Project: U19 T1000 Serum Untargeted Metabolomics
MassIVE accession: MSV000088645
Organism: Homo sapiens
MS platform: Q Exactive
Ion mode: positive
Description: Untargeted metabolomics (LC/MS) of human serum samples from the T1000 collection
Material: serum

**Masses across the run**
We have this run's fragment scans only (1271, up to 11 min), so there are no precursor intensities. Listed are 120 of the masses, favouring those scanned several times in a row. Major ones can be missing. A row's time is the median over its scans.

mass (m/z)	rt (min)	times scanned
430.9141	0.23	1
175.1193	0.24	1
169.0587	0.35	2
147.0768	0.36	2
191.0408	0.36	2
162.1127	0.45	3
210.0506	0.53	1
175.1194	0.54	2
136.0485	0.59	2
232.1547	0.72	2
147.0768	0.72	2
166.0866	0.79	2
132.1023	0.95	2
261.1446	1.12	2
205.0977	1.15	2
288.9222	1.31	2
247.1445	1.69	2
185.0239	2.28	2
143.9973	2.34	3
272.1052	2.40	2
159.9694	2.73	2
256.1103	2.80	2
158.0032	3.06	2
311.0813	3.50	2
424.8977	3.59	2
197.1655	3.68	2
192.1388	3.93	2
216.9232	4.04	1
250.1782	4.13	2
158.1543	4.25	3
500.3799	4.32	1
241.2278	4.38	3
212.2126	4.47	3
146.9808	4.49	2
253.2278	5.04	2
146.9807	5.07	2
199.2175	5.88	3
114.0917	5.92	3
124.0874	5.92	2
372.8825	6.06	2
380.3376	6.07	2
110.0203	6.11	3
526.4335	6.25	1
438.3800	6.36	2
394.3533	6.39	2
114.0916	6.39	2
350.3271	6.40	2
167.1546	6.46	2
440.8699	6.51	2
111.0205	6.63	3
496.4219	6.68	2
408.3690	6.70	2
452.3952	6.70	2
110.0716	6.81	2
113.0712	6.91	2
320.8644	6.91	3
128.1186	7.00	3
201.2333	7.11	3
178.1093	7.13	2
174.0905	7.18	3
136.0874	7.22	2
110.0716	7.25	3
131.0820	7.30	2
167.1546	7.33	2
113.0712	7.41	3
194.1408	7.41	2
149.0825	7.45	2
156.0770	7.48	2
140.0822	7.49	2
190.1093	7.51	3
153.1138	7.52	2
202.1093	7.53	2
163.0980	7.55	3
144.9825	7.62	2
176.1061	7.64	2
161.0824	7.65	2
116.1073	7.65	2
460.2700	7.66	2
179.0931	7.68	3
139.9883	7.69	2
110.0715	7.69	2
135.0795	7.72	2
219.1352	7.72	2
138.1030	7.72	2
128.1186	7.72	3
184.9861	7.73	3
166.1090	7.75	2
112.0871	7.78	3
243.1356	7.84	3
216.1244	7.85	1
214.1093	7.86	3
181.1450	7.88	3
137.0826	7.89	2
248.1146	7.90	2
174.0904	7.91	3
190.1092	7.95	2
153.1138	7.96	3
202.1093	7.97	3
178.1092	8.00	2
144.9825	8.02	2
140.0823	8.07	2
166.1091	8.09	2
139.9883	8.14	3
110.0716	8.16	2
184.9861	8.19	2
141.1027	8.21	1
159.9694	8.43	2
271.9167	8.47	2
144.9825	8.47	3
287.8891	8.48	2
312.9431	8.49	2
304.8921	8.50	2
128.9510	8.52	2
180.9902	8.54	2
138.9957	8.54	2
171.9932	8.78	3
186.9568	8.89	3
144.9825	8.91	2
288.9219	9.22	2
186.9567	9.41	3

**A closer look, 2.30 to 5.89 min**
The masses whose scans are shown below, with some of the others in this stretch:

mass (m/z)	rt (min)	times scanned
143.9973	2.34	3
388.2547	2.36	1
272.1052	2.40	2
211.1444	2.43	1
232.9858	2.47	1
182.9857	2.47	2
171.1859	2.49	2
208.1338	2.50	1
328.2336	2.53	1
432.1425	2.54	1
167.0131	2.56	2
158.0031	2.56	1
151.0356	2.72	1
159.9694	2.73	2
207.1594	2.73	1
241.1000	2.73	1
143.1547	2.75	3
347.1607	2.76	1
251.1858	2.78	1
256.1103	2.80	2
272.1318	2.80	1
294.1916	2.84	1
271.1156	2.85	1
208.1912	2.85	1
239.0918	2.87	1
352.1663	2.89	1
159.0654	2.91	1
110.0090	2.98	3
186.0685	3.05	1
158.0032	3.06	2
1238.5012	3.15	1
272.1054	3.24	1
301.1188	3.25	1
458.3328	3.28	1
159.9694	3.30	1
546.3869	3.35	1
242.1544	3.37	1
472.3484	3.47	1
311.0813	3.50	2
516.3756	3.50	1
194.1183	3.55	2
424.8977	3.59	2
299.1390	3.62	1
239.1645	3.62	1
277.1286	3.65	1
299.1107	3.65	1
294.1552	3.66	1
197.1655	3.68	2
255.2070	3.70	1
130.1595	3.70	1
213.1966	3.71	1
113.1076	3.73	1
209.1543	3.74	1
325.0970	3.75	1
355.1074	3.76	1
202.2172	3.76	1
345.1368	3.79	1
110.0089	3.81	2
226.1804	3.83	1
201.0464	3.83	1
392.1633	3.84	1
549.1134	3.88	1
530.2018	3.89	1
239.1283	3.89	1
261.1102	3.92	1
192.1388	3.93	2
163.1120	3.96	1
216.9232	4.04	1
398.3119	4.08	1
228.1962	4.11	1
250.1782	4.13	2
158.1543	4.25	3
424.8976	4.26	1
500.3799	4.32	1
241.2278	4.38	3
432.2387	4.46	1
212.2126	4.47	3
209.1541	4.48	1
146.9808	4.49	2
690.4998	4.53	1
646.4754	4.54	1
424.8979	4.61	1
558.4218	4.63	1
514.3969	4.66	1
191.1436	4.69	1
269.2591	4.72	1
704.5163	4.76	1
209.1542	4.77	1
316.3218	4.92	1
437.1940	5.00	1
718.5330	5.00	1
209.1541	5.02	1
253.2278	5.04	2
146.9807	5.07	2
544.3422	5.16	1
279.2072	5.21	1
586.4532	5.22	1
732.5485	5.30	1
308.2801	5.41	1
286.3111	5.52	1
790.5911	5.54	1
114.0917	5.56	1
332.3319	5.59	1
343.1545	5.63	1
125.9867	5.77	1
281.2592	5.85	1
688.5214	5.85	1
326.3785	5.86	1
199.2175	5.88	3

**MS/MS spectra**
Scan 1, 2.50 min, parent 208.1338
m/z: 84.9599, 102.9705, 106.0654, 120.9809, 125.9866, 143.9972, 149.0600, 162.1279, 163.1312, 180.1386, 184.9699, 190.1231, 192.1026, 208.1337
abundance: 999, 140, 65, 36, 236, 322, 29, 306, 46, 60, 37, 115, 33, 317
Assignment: Tentative composition C12H18NO2+. The call may need more than this one scan. Some main peaks are unassigned, so the spectrum may be mixed.

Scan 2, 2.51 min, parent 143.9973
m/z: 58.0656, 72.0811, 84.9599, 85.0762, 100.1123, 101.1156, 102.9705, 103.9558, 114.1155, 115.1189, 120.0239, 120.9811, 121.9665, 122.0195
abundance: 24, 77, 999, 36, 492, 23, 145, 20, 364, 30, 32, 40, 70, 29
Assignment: Formula: undetermined. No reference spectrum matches.

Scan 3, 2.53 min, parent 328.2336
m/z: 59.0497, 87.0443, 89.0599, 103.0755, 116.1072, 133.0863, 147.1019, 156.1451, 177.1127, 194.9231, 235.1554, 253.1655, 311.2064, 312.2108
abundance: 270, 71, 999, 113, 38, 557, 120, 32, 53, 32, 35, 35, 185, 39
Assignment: Tentatively COCCOCCOCCOCCOCCOCCOC (C14H30O7, [M+NH4]+). Class: Organooxygen compounds.
Ranked candidates for C14H30O7 [M+NH4]+:
COCCOCCOCCOCCOCCOCCOC, p=59%
other, p=41%
Annotated peaks:
59.0497 C3H7O+
87.0443 C4H7O2+
89.0599 C4H9O2+
103.0755 C5H11O2+
133.0863 C6H13O3+
147.1019 C7H15O3+
177.1127 C8H17O4+
311.2064 C14H31O7+ (NH3 lost)

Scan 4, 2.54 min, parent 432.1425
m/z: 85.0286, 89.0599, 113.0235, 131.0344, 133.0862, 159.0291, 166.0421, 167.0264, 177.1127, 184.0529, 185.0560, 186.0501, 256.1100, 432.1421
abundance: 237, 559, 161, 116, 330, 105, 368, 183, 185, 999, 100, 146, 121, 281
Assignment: Likely formula C19H26ClNO8 ([M+H]+, ion C19H27ClNO8+). Class: Organooxygen compounds. This scan alone may not settle the call.
Ranked candidates for C19H26ClNO8 [M+H]+:
CC(NC(C)(C)COC1OC(C(=O)O)C(O)C(O)C1O)C(=O)c1cccc(Cl)c1 (in silico), p=13%
CC1NC(C)(C)COC1(OC1OC(C(=O)O)C(O)C(O)C1O)c1cccc(Cl)c1, p=13%
other, p=74%
Annotated peaks:
85.0286 C4H5O2+
89.0599 C4H9O2+
113.0235 C5H5O3+
131.0344 C5H7O4+
133.0862 C6H13O3+
159.0291 C6H7O5+
166.0421 C9H9ClN+
167.0264 C9H8ClO+
177.1127 C8H17O4+
184.0529 C9H11ClNO+
256.1100 C13H19ClNO2+
432.1421 C19H27ClNO8+ (precursor)

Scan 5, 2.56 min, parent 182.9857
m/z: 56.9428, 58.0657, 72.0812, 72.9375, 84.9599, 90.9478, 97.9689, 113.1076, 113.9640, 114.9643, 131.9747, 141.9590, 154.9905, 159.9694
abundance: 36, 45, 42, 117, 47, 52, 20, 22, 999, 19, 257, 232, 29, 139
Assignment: Likely inorganic or metal-containing ion.

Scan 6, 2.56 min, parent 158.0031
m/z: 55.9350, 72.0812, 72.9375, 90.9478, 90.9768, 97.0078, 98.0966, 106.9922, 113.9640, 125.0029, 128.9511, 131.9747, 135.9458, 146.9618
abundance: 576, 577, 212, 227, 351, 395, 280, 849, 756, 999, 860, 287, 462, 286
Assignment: Likely inorganic or metal-containing ion. This scan alone may not settle the call.

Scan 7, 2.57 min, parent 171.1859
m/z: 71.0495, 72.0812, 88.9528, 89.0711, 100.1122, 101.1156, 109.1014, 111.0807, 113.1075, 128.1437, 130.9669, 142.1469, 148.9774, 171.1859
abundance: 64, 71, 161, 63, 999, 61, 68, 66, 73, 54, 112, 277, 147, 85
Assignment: Likely formula C10H22N2 ([M+H]+, ion C10H23N2+).
Annotated peaks:
72.0812 C4H10N+ (C6H13N lost)
100.1122 C6H14N+ (C4H9N lost)
113.1075 C6H13N2+ (C4H10 lost)
128.1437 C8H18N+ (C2H5N lost)
171.1859 C10H23N2+ (precursor)

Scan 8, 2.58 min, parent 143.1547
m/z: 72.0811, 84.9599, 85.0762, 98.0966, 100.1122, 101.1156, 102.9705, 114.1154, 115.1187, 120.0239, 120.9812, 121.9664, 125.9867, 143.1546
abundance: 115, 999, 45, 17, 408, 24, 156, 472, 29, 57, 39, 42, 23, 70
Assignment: Likely formula C8H18N2 ([M+H]+, ion C8H19N2+). Some main peaks are unassigned, so the spectrum may be mixed.

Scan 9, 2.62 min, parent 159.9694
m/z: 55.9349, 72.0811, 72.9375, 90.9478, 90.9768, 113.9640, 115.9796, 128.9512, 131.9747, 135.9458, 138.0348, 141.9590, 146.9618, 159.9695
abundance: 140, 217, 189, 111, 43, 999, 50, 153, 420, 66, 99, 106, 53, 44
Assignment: Likely inorganic or metal-containing ion.

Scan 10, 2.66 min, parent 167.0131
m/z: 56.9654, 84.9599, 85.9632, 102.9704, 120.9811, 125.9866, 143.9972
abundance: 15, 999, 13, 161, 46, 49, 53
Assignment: Likely inorganic or metal-containing ion.

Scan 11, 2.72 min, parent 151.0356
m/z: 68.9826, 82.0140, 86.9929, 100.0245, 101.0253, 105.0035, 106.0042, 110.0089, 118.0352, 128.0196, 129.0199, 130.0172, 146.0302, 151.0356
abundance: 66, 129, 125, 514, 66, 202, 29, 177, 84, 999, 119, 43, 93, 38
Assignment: Likely magnesium adduct ion: MgC5H7N2O2+.

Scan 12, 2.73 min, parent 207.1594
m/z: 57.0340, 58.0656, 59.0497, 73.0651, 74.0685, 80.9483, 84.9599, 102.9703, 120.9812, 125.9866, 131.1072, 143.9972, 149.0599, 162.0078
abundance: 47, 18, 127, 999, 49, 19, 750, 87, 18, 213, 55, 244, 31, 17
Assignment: Likely formula C10H22O4 ([M+H]+, ion C10H23O4+). Some main peaks are unassigned, so the spectrum may be mixed.

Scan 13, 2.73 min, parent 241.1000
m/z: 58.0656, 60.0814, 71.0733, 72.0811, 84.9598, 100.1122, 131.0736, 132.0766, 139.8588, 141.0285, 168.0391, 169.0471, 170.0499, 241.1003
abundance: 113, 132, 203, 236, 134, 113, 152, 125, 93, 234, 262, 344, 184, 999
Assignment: Fragments with one fitting formula: 100.1122 C6H14N+, 72.0811 C4H10N+, 58.0656 C3H8N+. Formula: undetermined. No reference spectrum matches.

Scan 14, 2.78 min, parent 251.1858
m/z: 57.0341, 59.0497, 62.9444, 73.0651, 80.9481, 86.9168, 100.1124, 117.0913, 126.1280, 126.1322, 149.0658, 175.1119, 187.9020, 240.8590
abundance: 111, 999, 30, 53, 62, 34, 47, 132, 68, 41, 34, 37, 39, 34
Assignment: Tentatively Tetrapropylene glycol, CC(O)COC(C)COC(C)COC(C)CO (C12H26O5, [M+H]+). Class: Organooxygen compounds.
Ranked candidates for C12H26O5 [M+H]+:
Tetrapropylene glycol, CC(O)COC(C)COC(C)COC(C)CO, p=50%
CC(O)COCC(C)OC(C)COCC(C)O, p=7%
1-[2-[2-(2-hydroxypropoxy)propoxy]propoxy]propan-2-ol, CC(O)COCC(C)OCC(C)OCC(C)O, p=6%
3-[3-[3-(3-hydroxypropoxy)propoxy]propoxy]propan-1-ol, OCCCOCCCOCCCOCCCO, p=4%
other, p=33%
Annotated peaks:
57.0341 C3H5O+
59.0497 C3H7O+
73.0651 C4H9O+
117.0913 C6H13O2+

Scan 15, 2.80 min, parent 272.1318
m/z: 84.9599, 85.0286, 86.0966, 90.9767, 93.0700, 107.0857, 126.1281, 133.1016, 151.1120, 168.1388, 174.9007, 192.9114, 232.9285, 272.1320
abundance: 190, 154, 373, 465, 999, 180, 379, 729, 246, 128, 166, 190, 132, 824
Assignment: Likely formula C13H21NO3S ([M+H]+, ion C13H22NO3S+).
Annotated peaks:
85.0286 C4H5O2+
86.0966 C5H12N+
93.0700 C7H9+
107.0857 C8H11+
126.1281 C8H16N+
133.1016 C10H13+
151.1120 C10H15O+
168.1388 C10H18NO+
272.1320 C13H22NO3S+ (precursor)

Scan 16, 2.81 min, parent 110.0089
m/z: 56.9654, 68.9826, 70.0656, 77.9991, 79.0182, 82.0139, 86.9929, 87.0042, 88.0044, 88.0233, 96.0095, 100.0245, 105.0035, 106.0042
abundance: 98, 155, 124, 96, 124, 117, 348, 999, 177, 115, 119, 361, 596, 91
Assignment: Likely magnesium adduct ion: MgC3H4NO2+.

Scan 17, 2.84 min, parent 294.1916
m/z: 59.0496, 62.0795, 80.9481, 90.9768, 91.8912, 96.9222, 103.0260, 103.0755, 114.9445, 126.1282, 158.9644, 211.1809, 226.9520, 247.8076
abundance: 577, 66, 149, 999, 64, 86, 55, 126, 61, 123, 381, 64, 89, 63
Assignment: Tentative composition C13H28NO6+. Some main peaks are unassigned, so the spectrum may be mixed.

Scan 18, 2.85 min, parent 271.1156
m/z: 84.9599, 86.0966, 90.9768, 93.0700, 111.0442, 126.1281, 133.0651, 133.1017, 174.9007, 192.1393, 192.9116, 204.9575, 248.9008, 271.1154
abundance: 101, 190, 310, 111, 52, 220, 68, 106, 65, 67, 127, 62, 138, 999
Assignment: Fragments with one fitting formula: 133.1017 C10H13+, 93.0700 C7H9+, 86.0966 C5H12N+. Commonly read as 86.0966 (leucine or isoleucine immonium), though other structures fit. Formula: undetermined. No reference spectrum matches.

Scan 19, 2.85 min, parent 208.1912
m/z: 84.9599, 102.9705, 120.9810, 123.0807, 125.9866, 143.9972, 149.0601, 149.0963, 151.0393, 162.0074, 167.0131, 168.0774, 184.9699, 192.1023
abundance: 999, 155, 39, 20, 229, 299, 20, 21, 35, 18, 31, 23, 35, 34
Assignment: Tentative composition C10H26NO3+. The call may need more than this one scan. Some main peaks are unassigned, so the spectrum may be mixed.

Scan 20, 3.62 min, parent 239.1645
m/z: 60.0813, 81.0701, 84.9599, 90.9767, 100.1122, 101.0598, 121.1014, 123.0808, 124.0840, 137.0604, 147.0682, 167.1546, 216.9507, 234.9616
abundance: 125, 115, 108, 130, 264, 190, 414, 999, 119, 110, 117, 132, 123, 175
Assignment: Likely formula C14H22O3 ([M+H]+, ion C14H23O3+). This scan alone may not settle the call.
Annotated peaks:
81.0701 C6H9+
101.0598 C5H9O2+
121.1014 C9H13+
123.0808 C8H11O+
137.0604 C8H9O2+

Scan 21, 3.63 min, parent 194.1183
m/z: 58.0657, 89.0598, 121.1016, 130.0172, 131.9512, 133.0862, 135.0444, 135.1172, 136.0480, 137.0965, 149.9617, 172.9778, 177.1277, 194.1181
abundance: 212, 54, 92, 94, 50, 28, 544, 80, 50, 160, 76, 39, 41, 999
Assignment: Likely formula C11H15NO2 ([M+H]+, ion C11H16NO2+).
Annotated peaks:
58.0657 C3H8N+
121.1016 C9H13+ (C2H3NO2 lost)
135.0444 C8H7O2+ (C3H9N lost)
135.1172 C10H15+ (CHNO2 lost)
137.0965 C9H13O+ (C2H3NO lost)
194.1181 C11H16NO2+ (precursor)

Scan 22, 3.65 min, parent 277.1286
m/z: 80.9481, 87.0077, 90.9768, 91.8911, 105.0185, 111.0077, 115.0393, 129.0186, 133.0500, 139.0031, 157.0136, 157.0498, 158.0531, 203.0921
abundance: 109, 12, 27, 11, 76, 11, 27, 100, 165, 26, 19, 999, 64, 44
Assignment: Putatively Triethyl citrate (C12H20O7, [M+H]+): CCOC(=O)CC(O)(CC(=O)OCC)C(=O)OCC.
Annotated peaks:
87.0077 C3H3O3+
105.0185 C3H5O4+
111.0077 C5H3O3+
115.0393 C5H7O3+
129.0186 C5H5O4+
133.0500 C5H9O4+
157.0498 C7H9O4+
203.0921 C9H15O5+ (C3H6O2 lost)

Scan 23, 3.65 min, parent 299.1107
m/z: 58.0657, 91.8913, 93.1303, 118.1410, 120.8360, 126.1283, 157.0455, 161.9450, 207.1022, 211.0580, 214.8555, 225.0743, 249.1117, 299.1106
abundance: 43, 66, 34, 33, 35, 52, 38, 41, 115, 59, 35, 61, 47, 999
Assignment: Appears at about the same time as scan 22, and together they fit one molecule, C12H20O7, as [M+H]+ there and [M+Na]+ here. [M+Na]+ of C12H20O7; a weak lead is Triethyl citrate, CCOC(=O)CC(O)(CC(=O)OCC)C(=O)OCC or something close to it.

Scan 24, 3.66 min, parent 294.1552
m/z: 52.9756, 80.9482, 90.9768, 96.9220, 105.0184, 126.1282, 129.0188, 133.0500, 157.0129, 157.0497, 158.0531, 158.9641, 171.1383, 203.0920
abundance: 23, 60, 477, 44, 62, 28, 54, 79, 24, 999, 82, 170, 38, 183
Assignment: Appears at about the same time as scan 22, and the two masses fit one molecule, C12H20O7, as [M+H]+ there and [M+NH4]+ here. [M+NH4]+ of C12H20O7, probably Triethyl citrate, CCOC(=O)CC(O)(CC(=O)OCC)C(=O)OCC.
Ranked candidates for C12H20O7 [M+NH4]+:
Triethyl citrate, CCOC(=O)CC(O)(CC(=O)OCC)C(=O)OCC, p=89%
other, p=11%
Annotated peaks:
105.0184 C3H5O4+
129.0188 C5H5O4+
133.0500 C5H9O4+
157.0497 C7H9O4+
203.0920 C9H15O5+ (C3H9NO2 lost)

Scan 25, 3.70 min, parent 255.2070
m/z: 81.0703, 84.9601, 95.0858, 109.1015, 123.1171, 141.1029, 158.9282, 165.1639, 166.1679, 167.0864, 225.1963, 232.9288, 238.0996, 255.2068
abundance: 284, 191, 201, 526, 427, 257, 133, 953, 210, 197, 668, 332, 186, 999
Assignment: Tentative composition C14H27N2O2+.
Annotated peaks:
81.0703 C6H9+
95.0858 C7H11+
109.1015 C8H13+
123.1171 C9H15+
141.1029 C7H13N2O+
165.1639 C12H21+ (C2H6N2O2 lost)
225.1963 C13H25N2O+ (CH2O lost)
255.2068 C14H27N2O2+ (precursor)

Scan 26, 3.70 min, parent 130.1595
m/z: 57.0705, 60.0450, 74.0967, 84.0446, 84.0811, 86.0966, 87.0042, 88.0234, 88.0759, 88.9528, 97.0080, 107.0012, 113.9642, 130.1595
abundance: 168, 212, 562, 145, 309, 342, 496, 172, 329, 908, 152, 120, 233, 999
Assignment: Tentative composition C8H20N+. This scan alone may not settle the call. Some main peaks are unassigned, so the spectrum may be mixed.

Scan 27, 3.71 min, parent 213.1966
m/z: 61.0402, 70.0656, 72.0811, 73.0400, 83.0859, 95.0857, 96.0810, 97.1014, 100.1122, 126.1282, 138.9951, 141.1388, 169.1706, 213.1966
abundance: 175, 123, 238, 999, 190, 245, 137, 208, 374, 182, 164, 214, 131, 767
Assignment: Likely formula C12H24N2O ([M+H]+, ion C12H25N2O+).
Annotated peaks:
70.0656 C4H8N+
72.0811 C4H10N+
73.0400 C2H5N2O+
83.0859 C6H11+
95.0857 C7H11+
96.0810 C6H10N+
97.1014 C7H13+
100.1122 C6H14N+
126.1282 C8H16N+ (C4H9NO lost)
141.1388 C8H17N2+ (C4H8O lost)
169.1706 C10H21N2+ (C2H4O lost)
213.1966 C12H25N2O+ (precursor)

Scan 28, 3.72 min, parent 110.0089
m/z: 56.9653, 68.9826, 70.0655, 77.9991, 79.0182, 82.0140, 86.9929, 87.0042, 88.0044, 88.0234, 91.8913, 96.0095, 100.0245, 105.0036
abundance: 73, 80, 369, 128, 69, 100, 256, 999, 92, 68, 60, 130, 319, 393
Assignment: Likely magnesium adduct ion: MgC3H4NO2+.

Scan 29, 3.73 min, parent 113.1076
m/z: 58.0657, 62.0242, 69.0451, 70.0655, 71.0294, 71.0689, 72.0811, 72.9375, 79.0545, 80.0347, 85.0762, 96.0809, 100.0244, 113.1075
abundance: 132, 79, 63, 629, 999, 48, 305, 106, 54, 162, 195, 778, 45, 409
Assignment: Ion formula C6H13N2+; adduct and structure open.
Annotated peaks:
58.0657 C3H8N+ (C3H5N lost)
69.0451 C3H5N2+ (C3H8 lost)
70.0655 C4H8N+ (C2H5N lost)
72.0811 C4H10N+ (C2H3N lost)
85.0762 C4H9N2+ (C2H4 lost)
96.0809 C6H10N+ (NH3 lost)
113.1075 C6H13N2+ (precursor)

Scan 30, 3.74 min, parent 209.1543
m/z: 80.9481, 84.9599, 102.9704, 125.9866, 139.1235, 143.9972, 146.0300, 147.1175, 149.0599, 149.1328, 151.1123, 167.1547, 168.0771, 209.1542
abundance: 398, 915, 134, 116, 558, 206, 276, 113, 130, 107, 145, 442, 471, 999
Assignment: Tentative composition C13H21O2+. This scan alone may not settle the call. Some main peaks are unassigned, so the spectrum may be mixed.

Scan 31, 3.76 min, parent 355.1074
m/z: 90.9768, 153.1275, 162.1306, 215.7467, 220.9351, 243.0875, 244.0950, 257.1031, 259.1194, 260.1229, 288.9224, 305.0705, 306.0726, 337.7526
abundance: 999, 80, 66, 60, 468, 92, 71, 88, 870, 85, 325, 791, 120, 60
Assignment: Ion formula C14H19N4O5S+; adduct and structure open. This scan alone may not settle the call. Some main peaks are unassigned, so the spectrum may be mixed.

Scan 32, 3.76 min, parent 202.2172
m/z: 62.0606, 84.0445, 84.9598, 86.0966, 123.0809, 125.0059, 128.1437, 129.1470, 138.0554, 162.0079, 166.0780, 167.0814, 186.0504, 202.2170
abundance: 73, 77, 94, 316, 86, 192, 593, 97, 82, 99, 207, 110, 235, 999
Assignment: Likely formula C12H27NO ([M+H]+, ion C12H28NO+).

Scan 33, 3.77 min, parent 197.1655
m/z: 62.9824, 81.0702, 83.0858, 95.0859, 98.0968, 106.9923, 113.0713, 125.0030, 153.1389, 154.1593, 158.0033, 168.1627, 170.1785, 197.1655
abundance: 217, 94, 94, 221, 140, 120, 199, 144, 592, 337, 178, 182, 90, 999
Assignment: Tentative composition C11H21N2O+.
Ranked candidates for C11H20N2O [M+H]+:
CC(C)=CCCC(C)=CCNC(N)=O (in silico), p=15%
other, p=85%
Annotated peaks:
81.0702 C6H9+
83.0858 C6H11+
95.0859 C7H11+
98.0968 C6H12N+ (C5H9NO lost)
113.0713 C5H9N2O+ (C6H12 lost)
153.1389 C9H17N2+ (C2H4O lost)
154.1593 C10H20N+ (HNCO lost)
197.1655 C11H21N2O+ (precursor)

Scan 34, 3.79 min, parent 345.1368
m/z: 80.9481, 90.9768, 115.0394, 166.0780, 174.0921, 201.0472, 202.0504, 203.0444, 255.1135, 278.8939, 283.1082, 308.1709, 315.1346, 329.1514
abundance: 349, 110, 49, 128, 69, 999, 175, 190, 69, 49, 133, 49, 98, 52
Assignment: Tentatively De(carboxymethoxy) cetirizine acetic acid, O=C(O)CN1CCN(C(c2ccccc2)c2ccc(Cl)cc2)CC1 (C19H21ClN2O2, [M+H]+). Class: Benzene and substituted derivatives.
Ranked candidates for C19H21ClN2O2 [M+H]+:
De(carboxymethoxy) cetirizine acetic acid, O=C(O)CN1CCN(C(c2ccccc2)c2ccc(Cl)cc2)CC1, p=50%
other, p=50%
Annotated peaks:
166.0780 C13H10+•
174.0921 C11H12NO+
201.0472 C13H10Cl+
255.1135 C15H15N2O2+ (C4H7Cl lost)

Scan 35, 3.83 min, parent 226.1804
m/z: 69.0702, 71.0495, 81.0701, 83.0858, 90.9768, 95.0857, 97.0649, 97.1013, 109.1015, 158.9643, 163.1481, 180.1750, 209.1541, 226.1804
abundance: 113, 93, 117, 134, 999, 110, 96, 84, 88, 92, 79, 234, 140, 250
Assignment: Tentative composition C13H24NO2+.

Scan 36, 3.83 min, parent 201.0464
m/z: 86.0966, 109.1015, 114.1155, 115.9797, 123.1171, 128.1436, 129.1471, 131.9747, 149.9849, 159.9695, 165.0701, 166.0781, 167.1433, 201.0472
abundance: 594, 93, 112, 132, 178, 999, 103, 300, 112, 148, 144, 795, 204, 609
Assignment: Mass differences fit HCl to 165.0701. Formula: undetermined. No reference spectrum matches.

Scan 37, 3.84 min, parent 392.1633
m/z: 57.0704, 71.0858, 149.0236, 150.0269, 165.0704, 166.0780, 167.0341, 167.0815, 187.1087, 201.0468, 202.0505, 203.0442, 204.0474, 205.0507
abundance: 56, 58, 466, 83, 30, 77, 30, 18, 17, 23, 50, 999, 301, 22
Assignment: Fragments with one fitting formula: 71.0858 C5H11+, 57.0704 C4H9+. Formula: undetermined. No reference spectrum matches.

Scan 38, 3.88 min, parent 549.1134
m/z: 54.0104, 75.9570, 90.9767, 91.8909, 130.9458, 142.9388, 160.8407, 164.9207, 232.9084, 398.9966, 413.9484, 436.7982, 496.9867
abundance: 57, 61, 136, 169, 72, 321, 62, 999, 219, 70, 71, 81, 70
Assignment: Likely inorganic or metal-containing ion.

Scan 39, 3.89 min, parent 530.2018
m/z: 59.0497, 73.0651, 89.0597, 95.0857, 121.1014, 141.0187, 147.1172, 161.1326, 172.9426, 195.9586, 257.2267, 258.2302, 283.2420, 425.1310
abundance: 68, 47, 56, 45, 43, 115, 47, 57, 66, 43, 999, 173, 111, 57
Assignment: Fragments with one fitting formula: 161.1326 C12H17+, 141.0187 C6H5O4+, 89.0597 C4H9O2+, 59.0497 C3H7O+. Formula: undetermined. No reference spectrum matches.

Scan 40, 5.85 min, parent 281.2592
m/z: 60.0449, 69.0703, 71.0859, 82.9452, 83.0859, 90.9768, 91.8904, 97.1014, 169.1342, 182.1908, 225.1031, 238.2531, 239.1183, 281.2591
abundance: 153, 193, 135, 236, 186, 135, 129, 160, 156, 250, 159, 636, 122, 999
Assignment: Likely formula C17H32N2O ([M+H]+, ion C17H33N2O+).
Annotated peaks:
60.0449 C2H6NO+
69.0703 C5H9+
71.0859 C5H11+
83.0859 C6H11+
97.1014 C7H13+
169.1342 C9H17N2O+
182.1908 C12H24N+ (C5H9NO lost)
238.2531 C16H32N+ (HNCO lost)
281.2591 C17H33N2O+ (precursor)

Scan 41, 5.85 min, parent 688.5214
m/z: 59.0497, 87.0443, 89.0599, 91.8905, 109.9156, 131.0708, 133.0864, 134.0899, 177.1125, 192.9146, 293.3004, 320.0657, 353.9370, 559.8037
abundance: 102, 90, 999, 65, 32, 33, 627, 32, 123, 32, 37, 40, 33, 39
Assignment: [M+NH4]+ of C34H70O12; a weak lead is CCCCCCCCCCCCOCCOCCOCCOCCOCCOCCOCCOCCOCCOCCOCCO or something close to it. Class: Organooxygen compounds.
Annotated peaks:
59.0497 C3H7O+
87.0443 C4H7O2+
89.0599 C4H9O2+
133.0864 C6H13O3+
177.1125 C8H17O4+

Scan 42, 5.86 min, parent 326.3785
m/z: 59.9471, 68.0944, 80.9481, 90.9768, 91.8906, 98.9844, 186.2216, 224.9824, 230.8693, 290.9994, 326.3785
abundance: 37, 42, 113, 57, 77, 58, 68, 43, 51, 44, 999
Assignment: Tentative composition C22H48N+.

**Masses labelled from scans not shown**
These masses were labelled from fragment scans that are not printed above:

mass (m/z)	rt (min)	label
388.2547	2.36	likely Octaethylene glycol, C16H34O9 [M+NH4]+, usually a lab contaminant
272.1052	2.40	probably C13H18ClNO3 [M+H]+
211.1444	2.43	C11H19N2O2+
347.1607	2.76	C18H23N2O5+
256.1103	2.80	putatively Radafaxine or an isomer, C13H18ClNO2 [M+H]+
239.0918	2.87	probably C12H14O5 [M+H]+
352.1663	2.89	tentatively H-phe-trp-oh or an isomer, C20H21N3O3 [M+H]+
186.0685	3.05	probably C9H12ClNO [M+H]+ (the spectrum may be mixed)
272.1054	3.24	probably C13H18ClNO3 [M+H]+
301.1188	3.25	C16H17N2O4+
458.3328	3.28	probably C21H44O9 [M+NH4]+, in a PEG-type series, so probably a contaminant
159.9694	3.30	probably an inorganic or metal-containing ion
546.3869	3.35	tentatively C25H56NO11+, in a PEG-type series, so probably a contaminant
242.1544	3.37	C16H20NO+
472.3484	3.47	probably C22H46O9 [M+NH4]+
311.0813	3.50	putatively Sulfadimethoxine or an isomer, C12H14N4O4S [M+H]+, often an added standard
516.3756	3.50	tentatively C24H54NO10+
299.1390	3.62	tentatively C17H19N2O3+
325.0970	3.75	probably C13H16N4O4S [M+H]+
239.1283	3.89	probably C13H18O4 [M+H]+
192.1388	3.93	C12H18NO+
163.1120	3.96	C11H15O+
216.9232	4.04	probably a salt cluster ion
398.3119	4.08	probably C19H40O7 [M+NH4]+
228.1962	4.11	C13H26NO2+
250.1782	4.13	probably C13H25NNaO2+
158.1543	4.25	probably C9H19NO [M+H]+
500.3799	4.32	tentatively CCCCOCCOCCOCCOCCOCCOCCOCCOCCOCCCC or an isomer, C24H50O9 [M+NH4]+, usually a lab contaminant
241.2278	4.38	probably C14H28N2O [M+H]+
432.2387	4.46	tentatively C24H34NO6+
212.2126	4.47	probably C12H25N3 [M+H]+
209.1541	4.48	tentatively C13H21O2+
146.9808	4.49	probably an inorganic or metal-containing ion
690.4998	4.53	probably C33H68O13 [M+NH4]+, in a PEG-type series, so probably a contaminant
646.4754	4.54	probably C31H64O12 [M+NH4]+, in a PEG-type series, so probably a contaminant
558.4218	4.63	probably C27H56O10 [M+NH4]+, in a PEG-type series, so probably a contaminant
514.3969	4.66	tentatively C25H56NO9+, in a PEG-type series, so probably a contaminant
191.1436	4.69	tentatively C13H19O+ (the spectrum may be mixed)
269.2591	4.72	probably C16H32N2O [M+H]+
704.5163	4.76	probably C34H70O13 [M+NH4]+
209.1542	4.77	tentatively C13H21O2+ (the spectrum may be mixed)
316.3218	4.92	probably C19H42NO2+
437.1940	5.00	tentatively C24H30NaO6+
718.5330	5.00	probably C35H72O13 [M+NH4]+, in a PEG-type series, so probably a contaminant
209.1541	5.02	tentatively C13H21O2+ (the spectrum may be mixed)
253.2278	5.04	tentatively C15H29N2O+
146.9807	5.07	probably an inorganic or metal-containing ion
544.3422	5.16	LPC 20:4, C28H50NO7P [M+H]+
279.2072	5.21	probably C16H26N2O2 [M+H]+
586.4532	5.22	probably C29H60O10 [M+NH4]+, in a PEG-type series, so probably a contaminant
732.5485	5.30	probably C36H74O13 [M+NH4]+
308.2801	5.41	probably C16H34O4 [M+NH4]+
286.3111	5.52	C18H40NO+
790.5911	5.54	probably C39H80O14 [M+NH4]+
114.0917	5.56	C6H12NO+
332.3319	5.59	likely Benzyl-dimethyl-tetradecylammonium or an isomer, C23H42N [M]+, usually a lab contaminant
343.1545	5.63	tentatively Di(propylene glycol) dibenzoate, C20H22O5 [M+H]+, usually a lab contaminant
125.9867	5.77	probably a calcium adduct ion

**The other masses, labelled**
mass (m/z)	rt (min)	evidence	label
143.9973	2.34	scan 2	unlabelled
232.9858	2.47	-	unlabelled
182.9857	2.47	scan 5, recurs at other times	probably an inorganic or metal-containing ion (perhaps background, or a peak's tail)
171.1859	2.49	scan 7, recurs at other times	probably C10H22N2 [M+H]+ (perhaps background, or a peak's tail)
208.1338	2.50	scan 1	tentatively C12H18NO2+ (the spectrum may be mixed)
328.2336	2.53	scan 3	tentatively COCCOCCOCCOCCOCCOCCOC, C14H30O7 [M+NH4]+, usually a lab contaminant
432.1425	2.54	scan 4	probably C19H26ClNO8 [M+H]+
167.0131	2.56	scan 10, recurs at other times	probably an inorganic or metal-containing ion (perhaps background, or a peak's tail)
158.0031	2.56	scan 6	probably an inorganic or metal-containing ion
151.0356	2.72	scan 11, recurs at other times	probably a magnesium adduct ion (perhaps background, or a peak's tail)
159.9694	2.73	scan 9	probably an inorganic or metal-containing ion
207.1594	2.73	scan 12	probably C10H22O4 [M+H]+ (the spectrum may be mixed)
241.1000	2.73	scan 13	unlabelled
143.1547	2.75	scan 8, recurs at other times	probably C8H18N2 [M+H]+ (the spectrum may be mixed) (perhaps background, or a peak's tail)
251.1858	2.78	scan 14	tentatively Tetrapropylene glycol, C12H26O5 [M+H]+, usually a lab contaminant
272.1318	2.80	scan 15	probably C13H21NO3S [M+H]+
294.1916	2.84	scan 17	tentatively C13H28NO6+ (the spectrum may be mixed)
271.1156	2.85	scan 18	unlabelled
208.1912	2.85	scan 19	tentatively C10H26NO3+ (the spectrum may be mixed)
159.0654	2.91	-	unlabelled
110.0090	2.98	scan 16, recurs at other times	probably a magnesium adduct ion (perhaps background, or a peak's tail)
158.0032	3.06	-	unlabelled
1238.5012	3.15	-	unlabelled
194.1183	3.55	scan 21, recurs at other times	probably C11H15NO2 [M+H]+ (perhaps background, or a peak's tail)
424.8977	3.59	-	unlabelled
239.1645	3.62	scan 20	probably C14H22O3 [M+H]+
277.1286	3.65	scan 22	putatively Triethyl citrate, C12H20O7 [M+H]+, usually a lab contaminant
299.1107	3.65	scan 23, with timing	probably [M+Na]+ of the molecule that gives 277.1286 (putatively Triethyl citrate), usually a lab contaminant
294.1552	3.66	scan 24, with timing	probably [M+NH4]+ of the molecule that gives 277.1286 (putatively Triethyl citrate), usually a lab contaminant
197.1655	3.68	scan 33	tentatively C11H21N2O+
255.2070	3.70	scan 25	tentatively C14H27N2O2+
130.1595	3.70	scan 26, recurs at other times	tentatively C8H20N+ (the spectrum may be mixed) (perhaps background, or a peak's tail)
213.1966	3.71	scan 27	probably C12H24N2O [M+H]+
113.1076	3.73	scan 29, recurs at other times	C6H13N2+ (perhaps background, or a peak's tail)
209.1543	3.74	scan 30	tentatively C13H21O2+ (the spectrum may be mixed)
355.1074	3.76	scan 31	probably C14H19N4O5S+ (the spectrum may be mixed)
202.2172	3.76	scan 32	probably C12H27NO [M+H]+
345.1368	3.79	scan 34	tentatively De(carboxymethoxy) cetirizine acetic acid, C19H21ClN2O2 [M+H]+
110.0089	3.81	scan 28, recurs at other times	probably a magnesium adduct ion (perhaps background, or a peak's tail)
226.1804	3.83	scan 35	tentatively C13H24NO2+
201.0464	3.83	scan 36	unlabelled
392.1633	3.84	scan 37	unlabelled
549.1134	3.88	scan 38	probably an inorganic or metal-containing ion
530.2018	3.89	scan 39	unlabelled
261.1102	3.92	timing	probably [M+Na]+ of the molecule that gives 239.1283 (C13H18O4)
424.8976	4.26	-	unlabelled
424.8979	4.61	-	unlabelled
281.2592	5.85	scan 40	probably C17H32N2O [M+H]+
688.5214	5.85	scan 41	tentatively CCCCCCCCCCCCOCCOCCOCCOCCOCCOCCOCCOCCOCCOCCOCCO or an isomer, C34H70O12 [M+NH4]+, usually a lab contaminant
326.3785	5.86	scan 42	tentatively C22H48N+
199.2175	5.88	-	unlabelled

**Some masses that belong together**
- At 3.65 min, 3 masses probably come from one molecule, putatively Triethyl citrate (C12H20O7), usually a lab contaminant: 277.1286 [M+H]+, 299.1107 [M+Na]+ and 294.1552 [M+NH4]+.
- At 3.89 min, 2 masses probably come from one molecule, C13H18O4: 239.1283 [M+H]+ and 261.1102 [M+Na]+.